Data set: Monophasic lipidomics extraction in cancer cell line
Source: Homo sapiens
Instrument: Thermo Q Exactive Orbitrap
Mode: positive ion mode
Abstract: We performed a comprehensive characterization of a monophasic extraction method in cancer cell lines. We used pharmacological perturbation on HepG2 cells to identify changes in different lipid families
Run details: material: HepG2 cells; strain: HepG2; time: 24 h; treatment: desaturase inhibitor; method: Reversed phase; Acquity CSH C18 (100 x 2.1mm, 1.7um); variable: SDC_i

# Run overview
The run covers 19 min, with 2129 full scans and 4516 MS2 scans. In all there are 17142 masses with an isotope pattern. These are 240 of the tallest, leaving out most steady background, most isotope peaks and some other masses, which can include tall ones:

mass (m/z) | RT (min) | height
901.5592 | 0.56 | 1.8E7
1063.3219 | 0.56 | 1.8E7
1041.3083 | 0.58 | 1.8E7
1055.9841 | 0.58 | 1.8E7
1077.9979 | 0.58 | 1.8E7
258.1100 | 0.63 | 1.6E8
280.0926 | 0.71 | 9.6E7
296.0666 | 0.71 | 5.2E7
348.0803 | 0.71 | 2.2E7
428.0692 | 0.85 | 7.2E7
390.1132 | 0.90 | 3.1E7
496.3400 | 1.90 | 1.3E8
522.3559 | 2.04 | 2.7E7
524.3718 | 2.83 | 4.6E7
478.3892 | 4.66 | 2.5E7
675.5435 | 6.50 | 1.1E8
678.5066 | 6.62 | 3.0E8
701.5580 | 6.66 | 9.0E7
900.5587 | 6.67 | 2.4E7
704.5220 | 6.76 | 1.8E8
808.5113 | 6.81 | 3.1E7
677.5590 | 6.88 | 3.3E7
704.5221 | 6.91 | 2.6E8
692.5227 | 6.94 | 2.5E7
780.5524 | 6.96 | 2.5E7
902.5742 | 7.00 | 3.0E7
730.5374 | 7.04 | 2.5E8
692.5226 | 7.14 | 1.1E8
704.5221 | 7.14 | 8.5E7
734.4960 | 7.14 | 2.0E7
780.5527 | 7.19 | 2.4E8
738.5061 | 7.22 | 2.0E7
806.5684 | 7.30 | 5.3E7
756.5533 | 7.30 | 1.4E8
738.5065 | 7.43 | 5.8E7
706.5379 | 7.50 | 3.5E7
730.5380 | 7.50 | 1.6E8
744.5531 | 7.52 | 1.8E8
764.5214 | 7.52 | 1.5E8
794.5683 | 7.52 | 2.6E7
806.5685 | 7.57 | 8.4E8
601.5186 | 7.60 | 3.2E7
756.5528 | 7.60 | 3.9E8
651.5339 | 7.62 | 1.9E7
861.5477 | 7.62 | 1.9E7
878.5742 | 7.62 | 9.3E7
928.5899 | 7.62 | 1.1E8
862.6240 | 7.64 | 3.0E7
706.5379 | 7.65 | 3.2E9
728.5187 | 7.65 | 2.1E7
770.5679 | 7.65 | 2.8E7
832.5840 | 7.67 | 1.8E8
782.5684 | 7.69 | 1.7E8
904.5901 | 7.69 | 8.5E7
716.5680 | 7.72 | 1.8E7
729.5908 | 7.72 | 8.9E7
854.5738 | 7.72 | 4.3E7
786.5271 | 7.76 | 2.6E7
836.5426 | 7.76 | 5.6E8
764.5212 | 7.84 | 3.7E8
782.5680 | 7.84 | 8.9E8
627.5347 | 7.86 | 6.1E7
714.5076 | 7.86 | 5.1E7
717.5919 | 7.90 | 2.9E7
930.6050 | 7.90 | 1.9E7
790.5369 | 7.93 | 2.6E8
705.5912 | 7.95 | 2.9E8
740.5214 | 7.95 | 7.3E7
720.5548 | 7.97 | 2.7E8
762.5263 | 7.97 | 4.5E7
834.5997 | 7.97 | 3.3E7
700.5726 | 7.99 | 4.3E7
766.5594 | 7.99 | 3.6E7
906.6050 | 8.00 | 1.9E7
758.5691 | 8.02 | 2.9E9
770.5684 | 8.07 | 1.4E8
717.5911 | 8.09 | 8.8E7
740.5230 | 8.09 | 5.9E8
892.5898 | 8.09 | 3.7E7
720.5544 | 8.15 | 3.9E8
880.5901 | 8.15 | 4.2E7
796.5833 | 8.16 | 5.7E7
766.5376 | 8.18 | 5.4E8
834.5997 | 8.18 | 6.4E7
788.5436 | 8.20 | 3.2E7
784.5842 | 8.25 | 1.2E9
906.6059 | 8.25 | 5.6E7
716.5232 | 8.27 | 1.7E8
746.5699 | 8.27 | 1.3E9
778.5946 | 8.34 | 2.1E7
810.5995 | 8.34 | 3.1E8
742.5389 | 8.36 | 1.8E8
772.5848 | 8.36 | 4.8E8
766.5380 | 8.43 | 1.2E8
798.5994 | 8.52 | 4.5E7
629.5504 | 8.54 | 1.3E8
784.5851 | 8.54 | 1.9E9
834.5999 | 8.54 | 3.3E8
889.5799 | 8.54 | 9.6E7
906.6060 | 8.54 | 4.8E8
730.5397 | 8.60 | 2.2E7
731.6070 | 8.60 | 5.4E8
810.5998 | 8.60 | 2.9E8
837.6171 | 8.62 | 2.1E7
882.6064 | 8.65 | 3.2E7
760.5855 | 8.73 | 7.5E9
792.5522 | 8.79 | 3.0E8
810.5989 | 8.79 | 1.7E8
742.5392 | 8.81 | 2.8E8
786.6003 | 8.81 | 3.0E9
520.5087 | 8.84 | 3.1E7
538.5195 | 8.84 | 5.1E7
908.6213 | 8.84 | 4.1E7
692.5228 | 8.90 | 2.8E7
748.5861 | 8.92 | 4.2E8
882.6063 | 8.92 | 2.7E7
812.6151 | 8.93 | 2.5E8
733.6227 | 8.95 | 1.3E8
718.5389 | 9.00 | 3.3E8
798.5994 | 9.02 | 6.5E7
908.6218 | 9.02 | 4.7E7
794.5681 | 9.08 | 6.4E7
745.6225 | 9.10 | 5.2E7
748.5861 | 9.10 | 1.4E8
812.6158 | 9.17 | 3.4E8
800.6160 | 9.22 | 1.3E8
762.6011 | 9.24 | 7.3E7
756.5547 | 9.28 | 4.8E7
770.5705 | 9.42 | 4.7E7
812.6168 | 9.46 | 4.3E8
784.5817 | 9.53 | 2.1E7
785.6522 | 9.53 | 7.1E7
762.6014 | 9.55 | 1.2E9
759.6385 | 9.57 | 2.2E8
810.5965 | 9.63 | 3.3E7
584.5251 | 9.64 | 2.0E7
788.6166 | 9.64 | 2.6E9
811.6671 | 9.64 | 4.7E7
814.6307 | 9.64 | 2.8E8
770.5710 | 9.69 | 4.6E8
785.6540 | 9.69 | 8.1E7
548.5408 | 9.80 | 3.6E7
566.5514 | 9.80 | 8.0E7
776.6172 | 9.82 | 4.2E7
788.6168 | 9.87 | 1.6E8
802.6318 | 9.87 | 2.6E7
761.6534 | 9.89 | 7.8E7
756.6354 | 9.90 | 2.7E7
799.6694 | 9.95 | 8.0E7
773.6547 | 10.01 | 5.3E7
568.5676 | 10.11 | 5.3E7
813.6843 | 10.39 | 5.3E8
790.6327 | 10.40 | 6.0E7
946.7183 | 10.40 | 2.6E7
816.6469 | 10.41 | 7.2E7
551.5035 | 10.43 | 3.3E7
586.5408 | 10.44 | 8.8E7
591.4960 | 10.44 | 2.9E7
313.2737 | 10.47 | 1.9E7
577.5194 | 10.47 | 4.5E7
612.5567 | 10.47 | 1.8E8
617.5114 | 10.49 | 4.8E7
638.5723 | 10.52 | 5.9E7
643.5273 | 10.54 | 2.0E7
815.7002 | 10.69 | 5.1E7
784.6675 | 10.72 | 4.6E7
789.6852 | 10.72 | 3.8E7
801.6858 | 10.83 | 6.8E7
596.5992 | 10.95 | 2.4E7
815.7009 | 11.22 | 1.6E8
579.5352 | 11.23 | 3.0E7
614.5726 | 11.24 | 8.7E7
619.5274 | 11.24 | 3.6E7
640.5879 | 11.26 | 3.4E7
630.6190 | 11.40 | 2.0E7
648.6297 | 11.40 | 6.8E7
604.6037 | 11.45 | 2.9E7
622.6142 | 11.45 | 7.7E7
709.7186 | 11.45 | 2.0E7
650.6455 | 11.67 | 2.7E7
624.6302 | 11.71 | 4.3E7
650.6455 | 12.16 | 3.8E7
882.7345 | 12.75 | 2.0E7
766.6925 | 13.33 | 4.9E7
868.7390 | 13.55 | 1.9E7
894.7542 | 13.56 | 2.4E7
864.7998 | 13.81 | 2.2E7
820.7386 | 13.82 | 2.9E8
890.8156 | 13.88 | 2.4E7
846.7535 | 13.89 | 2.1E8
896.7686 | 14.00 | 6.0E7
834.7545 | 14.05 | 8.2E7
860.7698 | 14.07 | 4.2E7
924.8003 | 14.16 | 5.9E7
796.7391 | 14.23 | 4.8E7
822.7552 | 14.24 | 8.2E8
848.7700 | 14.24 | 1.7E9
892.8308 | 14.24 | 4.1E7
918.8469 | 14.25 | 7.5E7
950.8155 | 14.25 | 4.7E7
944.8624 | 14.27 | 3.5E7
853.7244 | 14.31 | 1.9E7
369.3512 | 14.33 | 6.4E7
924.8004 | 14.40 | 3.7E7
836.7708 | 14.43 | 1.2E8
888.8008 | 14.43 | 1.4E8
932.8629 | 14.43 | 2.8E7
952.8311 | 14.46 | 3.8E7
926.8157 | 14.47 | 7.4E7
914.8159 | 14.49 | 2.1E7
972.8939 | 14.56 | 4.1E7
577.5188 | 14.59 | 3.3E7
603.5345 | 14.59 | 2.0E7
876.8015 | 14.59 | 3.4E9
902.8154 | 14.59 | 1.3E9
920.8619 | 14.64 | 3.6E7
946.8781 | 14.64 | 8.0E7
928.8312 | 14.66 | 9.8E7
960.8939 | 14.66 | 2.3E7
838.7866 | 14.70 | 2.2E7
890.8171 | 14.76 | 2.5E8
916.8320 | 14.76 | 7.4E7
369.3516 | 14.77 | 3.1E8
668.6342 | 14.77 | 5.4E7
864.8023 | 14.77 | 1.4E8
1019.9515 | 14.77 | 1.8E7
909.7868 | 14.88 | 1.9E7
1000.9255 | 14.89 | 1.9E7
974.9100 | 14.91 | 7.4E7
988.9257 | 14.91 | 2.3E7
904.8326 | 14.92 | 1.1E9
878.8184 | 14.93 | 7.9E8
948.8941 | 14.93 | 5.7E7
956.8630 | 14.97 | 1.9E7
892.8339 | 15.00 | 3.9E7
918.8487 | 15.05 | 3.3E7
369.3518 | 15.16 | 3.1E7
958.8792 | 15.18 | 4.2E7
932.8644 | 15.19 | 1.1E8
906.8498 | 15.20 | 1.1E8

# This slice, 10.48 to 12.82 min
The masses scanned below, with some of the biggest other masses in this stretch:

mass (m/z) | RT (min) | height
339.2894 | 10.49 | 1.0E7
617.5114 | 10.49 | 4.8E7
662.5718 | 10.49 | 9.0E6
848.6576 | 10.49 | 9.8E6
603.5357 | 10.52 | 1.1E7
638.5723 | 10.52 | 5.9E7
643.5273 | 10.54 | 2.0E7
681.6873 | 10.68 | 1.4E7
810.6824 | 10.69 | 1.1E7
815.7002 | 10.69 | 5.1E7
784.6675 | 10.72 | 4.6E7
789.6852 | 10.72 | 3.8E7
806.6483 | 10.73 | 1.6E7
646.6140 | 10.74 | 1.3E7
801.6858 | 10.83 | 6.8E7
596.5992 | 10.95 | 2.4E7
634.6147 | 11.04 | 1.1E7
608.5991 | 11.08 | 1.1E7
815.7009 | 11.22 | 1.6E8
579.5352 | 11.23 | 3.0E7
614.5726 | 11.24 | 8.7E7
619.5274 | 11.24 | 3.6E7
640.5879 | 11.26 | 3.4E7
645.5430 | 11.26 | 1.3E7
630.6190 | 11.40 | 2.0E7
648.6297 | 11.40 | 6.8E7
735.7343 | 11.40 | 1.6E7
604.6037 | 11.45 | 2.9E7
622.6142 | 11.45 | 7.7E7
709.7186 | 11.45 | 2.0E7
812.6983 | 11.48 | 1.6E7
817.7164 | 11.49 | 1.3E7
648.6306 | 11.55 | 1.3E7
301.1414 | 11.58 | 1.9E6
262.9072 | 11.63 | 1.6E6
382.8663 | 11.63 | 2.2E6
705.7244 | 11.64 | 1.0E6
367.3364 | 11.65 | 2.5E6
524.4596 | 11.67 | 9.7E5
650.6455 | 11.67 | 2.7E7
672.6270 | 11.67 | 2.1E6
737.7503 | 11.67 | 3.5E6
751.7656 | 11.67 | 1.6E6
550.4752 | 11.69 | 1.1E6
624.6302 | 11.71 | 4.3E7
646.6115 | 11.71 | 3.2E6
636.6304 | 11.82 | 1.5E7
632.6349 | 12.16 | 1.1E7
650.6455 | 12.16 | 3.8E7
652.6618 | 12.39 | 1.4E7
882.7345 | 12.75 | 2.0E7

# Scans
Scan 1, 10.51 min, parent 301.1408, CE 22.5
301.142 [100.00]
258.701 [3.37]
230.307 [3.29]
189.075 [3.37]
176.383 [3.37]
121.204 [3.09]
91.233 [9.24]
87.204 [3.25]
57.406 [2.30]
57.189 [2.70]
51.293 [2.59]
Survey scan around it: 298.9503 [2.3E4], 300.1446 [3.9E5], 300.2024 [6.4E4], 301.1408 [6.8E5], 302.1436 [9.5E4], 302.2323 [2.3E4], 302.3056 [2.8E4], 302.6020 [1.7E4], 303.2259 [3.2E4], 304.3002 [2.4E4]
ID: Composition C16H22NaO4+; not identified further. Another ion of the same compound would help confirm this.

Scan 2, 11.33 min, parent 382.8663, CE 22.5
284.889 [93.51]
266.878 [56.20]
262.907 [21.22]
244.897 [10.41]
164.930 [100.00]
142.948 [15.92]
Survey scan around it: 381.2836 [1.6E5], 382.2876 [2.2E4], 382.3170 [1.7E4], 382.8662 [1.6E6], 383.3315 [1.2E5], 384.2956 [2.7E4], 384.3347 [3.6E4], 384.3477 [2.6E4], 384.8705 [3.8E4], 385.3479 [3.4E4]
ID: Reads as inorganic or metal-containing ion.

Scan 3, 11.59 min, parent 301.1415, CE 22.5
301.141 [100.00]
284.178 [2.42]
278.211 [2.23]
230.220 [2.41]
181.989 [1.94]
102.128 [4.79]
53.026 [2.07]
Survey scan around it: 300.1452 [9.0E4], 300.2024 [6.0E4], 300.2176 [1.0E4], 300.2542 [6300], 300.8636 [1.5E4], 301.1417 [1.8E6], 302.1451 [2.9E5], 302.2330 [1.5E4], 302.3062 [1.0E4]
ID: Composition C16H22NaO4+; not identified further. Another ion of the same compound would help confirm this.

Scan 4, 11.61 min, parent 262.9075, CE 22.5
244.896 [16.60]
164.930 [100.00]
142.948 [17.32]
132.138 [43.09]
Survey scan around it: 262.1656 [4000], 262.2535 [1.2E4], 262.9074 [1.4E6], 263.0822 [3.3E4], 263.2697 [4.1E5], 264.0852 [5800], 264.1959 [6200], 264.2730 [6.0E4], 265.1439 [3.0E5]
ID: Reads as inorganic or metal-containing ion.

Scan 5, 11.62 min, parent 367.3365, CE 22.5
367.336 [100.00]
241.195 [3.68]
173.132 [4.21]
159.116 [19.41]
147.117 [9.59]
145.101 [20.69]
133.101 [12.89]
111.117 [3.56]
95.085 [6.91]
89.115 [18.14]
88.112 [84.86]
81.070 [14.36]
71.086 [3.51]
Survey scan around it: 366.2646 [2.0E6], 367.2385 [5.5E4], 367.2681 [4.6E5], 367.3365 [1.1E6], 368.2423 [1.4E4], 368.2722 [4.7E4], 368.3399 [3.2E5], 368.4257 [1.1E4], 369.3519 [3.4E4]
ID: Low-mass fragments fit 159.116 C12H15+, 147.117 C11H15+, 145.101 C11H13+, 133.101 C10H13+, 95.085 C7H11+, 88.112 C5H14N+, 81.070 C6H9+.

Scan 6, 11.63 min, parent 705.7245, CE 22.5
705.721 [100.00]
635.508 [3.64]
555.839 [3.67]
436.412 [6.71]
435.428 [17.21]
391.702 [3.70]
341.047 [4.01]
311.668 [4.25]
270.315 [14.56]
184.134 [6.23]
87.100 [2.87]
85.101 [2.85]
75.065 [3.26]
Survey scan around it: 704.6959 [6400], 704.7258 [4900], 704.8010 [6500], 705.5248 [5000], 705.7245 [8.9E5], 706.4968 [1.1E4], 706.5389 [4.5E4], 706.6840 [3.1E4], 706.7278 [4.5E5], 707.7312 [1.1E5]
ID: Tentative composition C46H93N2O2+. A better scan would help confirm this.
Structure candidates for C46H92N2O2 [M+H]+, most likely first:
  0.31 N,N'-dioctadecyldecanediamide, CCCCCCCCCCCCCCCCCCNC(=O)CCCCCCCCC(=O)NCCCCCCCCCCCCCCCCCC
  0.69 not listed
Peaks:
  m/z 705.721 C46H93N2O2+ precursor
  m/z 435.428 C28H55N2O+
  m/z 270.315 C18H40N+
  m/z 184.134 C10H18NO2+
  m/z 85.101 C6H13+

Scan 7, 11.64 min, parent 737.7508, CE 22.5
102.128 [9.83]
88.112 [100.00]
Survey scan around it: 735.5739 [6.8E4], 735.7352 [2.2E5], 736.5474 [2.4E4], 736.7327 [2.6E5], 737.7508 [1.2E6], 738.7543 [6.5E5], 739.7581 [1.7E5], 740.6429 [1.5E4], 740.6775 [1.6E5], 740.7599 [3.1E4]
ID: Ranked ion formulas (unconfirmed): C47H97N2O3+ 0.70. Top candidate: [M+H]+ of C47H96N2O3. If C47H97N2O3+: fragments: 102.128 C6H16N+, 88.112 C5H14N+.

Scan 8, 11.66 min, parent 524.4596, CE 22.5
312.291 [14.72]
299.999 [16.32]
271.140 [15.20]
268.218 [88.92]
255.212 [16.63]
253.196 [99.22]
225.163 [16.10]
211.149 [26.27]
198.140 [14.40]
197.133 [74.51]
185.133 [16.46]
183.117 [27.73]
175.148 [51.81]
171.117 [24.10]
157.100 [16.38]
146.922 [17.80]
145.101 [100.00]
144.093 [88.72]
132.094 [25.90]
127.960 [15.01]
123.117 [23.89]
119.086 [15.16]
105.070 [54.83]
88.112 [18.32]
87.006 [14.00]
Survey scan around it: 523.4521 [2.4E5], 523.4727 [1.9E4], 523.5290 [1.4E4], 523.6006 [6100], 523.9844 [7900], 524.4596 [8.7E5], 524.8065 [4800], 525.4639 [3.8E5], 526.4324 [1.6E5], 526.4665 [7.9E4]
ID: Low-mass fragments fit 171.117 C13H15+, 157.100 C12H13+, 145.101 C11H13+, 123.117 C9H15+, 119.086 C9H11+, 105.070 C8H9+, 88.112 C5H14N+.

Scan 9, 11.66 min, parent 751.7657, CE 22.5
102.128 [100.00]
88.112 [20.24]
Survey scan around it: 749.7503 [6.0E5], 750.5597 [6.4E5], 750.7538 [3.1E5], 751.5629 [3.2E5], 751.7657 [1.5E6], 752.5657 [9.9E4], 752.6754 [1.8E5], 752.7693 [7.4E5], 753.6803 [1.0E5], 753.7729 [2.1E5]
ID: Ranked ion formulas (unconfirmed): C48H99N2O3+ 0.60. Top candidate: [M+H]+ of C48H98N2O3. If C48H99N2O3+: fragment formulas: 102.128 C6H16N+, 88.112 C5H14N+.

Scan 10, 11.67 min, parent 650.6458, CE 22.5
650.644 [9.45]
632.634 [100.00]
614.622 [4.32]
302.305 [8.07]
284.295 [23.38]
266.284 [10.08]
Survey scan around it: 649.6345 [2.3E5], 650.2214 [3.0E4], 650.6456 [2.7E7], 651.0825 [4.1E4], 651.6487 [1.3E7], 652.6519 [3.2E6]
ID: Tentatively the lipid Cer 42:1;O2 (C42H83NO3, [M+H]+).
Peaks:
  m/z 650.644 C42H84NO3+ precursor
  m/z 632.634 C42H82NO2+ (H2O lost)
  m/z 614.622 C42H80NO+ (2 H2O lost)
  m/z 302.305 C18H40NO2+
  m/z 284.295 C18H38NO+
  m/z 266.284 C18H36N+

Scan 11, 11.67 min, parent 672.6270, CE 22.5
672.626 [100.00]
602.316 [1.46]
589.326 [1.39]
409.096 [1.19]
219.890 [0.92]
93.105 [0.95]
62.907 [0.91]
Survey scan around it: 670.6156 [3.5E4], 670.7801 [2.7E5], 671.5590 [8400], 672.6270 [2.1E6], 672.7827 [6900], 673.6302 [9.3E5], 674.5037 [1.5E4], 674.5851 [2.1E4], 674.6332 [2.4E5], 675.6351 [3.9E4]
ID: Comes out with scan 10, and together they fit one molecule, C42H83NO3, as [M+H]+ there and [M+Na]+ here. The ion is then C42H83NNaO3+.

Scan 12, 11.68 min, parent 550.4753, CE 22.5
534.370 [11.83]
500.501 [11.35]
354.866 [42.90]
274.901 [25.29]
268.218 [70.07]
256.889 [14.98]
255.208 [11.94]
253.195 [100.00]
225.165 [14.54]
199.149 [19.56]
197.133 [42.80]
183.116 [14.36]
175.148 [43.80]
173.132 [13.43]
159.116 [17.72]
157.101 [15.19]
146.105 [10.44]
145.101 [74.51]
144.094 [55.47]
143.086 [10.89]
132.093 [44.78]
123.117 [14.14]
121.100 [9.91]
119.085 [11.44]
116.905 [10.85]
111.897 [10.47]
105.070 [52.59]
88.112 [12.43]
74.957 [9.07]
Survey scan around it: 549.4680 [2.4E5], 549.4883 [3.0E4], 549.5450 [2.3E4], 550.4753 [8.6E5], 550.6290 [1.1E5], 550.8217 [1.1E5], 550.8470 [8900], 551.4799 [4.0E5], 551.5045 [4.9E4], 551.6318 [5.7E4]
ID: Low-mass fragments fit 173.132 C13H17+, 157.101 C12H13+, 145.101 C11H13+, 143.086 C11H11+, 123.117 C9H15+, 121.100 C9H13+, 119.085 C9H11+, 105.070 C8H9+, 88.112 C5H14N+. Ranked ion formulas (unconfirmed): C34H65NO2P+ 0.09.

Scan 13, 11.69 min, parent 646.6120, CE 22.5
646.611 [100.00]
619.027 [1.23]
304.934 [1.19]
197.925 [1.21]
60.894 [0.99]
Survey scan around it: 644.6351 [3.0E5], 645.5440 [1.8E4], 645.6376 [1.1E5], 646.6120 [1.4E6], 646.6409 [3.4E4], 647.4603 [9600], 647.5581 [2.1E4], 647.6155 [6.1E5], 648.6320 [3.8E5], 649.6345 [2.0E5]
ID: Composition C40H81NNaO3+; not identified further. Another ion of the same compound would help confirm this.

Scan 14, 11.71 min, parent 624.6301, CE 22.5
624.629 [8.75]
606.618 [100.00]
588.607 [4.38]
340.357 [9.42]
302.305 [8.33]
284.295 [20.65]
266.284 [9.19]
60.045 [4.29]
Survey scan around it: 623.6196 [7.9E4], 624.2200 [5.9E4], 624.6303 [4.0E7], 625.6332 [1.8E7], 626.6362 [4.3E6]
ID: [M+H]+ of Cer 40:0;O2, C40H81NO3; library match, given at the level the spectrum supports.
Peaks:
  m/z 624.629 C40H82NO3+ precursor
  m/z 606.618 C40H80NO2+ (H2O lost)
  m/z 588.607 C40H78NO+ (2 H2O lost)
  m/z 340.357 C22H46NO+
  m/z 302.305 C18H40NO2+
  m/z 284.295 C18H38NO+
  m/z 266.284 C18H36N+

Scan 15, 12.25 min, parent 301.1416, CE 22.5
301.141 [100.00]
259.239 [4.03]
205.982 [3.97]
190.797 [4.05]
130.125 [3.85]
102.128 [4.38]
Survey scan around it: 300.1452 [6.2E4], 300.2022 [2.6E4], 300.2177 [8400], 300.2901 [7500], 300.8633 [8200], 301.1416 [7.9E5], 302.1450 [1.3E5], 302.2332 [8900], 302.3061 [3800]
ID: Composition C16H22NaO4+; not identified further. Another ion of the same compound would help confirm this.

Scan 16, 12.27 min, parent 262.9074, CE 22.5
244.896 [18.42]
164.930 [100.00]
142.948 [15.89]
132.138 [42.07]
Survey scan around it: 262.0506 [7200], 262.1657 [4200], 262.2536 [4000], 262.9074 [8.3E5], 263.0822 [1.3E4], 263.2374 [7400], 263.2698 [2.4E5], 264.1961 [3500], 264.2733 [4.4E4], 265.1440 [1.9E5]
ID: Reads as inorganic or metal-containing ion.

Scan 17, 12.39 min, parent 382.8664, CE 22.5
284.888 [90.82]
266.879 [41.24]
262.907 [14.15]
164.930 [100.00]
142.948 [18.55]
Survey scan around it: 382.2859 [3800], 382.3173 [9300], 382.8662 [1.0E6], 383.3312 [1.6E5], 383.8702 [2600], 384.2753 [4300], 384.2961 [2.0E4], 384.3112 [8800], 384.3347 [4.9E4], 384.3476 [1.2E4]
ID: Reads as inorganic or metal-containing ion.

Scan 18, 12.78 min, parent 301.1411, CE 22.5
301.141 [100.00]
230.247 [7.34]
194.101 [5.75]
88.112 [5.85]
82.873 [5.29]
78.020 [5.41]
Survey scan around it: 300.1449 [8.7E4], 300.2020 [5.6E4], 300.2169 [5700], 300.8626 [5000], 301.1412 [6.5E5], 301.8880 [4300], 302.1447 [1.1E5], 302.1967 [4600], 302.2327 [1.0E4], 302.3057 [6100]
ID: Composition C16H22NaO4+; not identified further. Another ion of the same compound would help confirm this.

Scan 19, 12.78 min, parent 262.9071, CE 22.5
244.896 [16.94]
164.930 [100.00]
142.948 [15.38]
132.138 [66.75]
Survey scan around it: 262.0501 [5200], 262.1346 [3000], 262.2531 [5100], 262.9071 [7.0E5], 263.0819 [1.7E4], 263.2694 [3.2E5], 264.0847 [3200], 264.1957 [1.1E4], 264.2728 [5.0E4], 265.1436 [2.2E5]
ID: Reads as inorganic or metal-containing ion.

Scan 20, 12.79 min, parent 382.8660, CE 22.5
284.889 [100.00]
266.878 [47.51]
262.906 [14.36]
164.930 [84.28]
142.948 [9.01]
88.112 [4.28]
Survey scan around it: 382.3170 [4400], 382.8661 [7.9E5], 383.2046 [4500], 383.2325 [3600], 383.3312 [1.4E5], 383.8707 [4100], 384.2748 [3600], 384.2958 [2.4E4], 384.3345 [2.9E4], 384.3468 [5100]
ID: Reads as inorganic or metal-containing ion.

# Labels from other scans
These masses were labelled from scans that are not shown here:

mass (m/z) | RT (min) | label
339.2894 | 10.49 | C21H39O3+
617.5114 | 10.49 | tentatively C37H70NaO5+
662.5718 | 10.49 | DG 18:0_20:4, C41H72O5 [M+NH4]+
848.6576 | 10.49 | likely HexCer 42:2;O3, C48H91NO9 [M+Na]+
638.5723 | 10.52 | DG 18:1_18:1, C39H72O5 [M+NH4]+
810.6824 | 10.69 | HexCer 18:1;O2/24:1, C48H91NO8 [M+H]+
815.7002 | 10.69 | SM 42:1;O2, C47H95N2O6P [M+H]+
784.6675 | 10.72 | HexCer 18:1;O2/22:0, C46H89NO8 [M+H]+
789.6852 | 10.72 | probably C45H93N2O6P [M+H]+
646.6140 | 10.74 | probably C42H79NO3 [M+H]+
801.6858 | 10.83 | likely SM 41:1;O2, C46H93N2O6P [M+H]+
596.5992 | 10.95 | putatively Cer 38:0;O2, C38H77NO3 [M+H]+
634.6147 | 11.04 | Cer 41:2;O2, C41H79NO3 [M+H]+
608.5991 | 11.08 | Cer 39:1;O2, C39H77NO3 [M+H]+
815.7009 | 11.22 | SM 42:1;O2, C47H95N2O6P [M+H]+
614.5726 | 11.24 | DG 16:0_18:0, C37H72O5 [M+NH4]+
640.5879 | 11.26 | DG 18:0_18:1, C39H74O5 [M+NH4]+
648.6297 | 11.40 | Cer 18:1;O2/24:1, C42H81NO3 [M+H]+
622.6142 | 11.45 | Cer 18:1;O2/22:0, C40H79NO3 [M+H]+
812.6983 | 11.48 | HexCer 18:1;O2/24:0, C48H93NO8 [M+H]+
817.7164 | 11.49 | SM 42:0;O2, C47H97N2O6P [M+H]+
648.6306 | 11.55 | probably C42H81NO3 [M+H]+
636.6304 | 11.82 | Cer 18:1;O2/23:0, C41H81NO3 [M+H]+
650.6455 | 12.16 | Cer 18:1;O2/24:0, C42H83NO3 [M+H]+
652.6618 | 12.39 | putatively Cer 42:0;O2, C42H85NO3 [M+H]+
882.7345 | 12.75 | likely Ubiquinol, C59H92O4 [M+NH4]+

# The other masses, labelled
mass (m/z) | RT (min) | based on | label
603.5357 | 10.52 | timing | probably [M+H-H2O]+ of the molecule that gives 638.5723 (DG 18:1_18:1)
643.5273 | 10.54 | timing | probably [M+Na]+ of the molecule that gives 638.5723 (DG 18:1_18:1)
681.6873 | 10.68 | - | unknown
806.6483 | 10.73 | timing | probably [M+Na]+ of the molecule that gives 784.6675 (HexCer 18:1;O2/22:0)
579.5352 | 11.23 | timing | probably [M+H-H2O]+ of the molecule that gives 614.5726 (DG 16:0_18:0)
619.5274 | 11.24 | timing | probably [M+Na]+ of the molecule that gives 614.5726 (DG 16:0_18:0)
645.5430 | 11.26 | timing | probably [M+Na]+ of the molecule that gives 640.5879 (DG 18:0_18:1)
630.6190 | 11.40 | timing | probably [M+H-H2O]+ of the molecule that gives 648.6297 (Cer 18:1;O2/24:1)
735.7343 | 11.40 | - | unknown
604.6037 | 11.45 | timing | probably [M+H-H2O]+ of the molecule that gives 622.6142 (Cer 18:1;O2/22:0)
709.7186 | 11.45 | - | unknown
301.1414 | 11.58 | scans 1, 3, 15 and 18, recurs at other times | probably C16H22NaO4+ (perhaps background, or a peak's tail)
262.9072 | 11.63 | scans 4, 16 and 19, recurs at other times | probably an inorganic or metal-containing ion (perhaps background, or a peak's tail)
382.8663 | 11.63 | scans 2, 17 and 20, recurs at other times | probably an inorganic or metal-containing ion (perhaps background, or a peak's tail)
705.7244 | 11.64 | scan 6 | tentatively C46H93N2O2+
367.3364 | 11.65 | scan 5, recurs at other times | unknown (perhaps background, or a peak's tail)
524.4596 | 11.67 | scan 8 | unknown
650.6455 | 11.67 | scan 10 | tentatively Cer 42:1;O2, C42H83NO3 [M+H]+
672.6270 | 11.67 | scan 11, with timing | probably [M+Na]+ of the molecule that gives 650.6455 (tentatively Cer 42:1;O2)
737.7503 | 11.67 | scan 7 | unknown
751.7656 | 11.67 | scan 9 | unknown
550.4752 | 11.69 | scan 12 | unknown
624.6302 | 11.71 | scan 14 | putatively Cer 40:0;O2, C40H81NO3 [M+H]+
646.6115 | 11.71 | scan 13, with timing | probably [M+Na]+ of the molecule that gives 624.6302 (putatively Cer 40:0;O2)
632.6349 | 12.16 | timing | probably [M+H-H2O]+ of the molecule that gives 650.6455 (Cer 18:1;O2/24:0)

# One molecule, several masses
- At 10.52 min, 3 masses probably come from one molecule, DG 18:1_18:1 (C39H72O5): 638.5723 [M+NH4]+, 643.5273 [M+Na]+ and 603.5357 [M+H-H2O]+.
- At 10.72 min, 2 masses probably come from one molecule, HexCer 18:1;O2/22:0 (C46H89NO8): 784.6675 [M+H]+ and 806.6483 [M+Na]+.
- At 11.24 min, 3 masses probably come from one molecule, DG 16:0_18:0 (C37H72O5): 614.5726 [M+NH4]+, 619.5274 [M+Na]+ and 579.5352 [M+H-H2O]+.
- At 11.26 min, 2 masses probably come from one molecule, DG 18:0_18:1 (C39H74O5): 640.5879 [M+NH4]+ and 645.5430 [M+Na]+.
- At 11.40 min, 2 masses probably come from one molecule, Cer 18:1;O2/24:1 (C42H81NO3): 648.6297 [M+H]+ and 630.6190 [M+H-H2O]+.
- At 11.45 min, 2 masses probably come from one molecule, Cer 18:1;O2/22:0 (C40H79NO3): 622.6142 [M+H]+ and 604.6037 [M+H-H2O]+.
- At 11.67 min, 2 masses probably come from one molecule, tentatively Cer 42:1;O2 (C42H83NO3): 650.6455 [M+H]+ and 672.6270 [M+Na]+.
- At 11.71 min, 2 masses probably come from one molecule, putatively Cer 40:0;O2 (C40H81NO3): 624.6302 [M+H]+ and 646.6115 [M+Na]+.
- At 12.16 min, 2 masses probably come from one molecule, Cer 18:1;O2/24:0 (C42H83NO3): 650.6455 [M+H]+ and 632.6349 [M+H-H2O]+.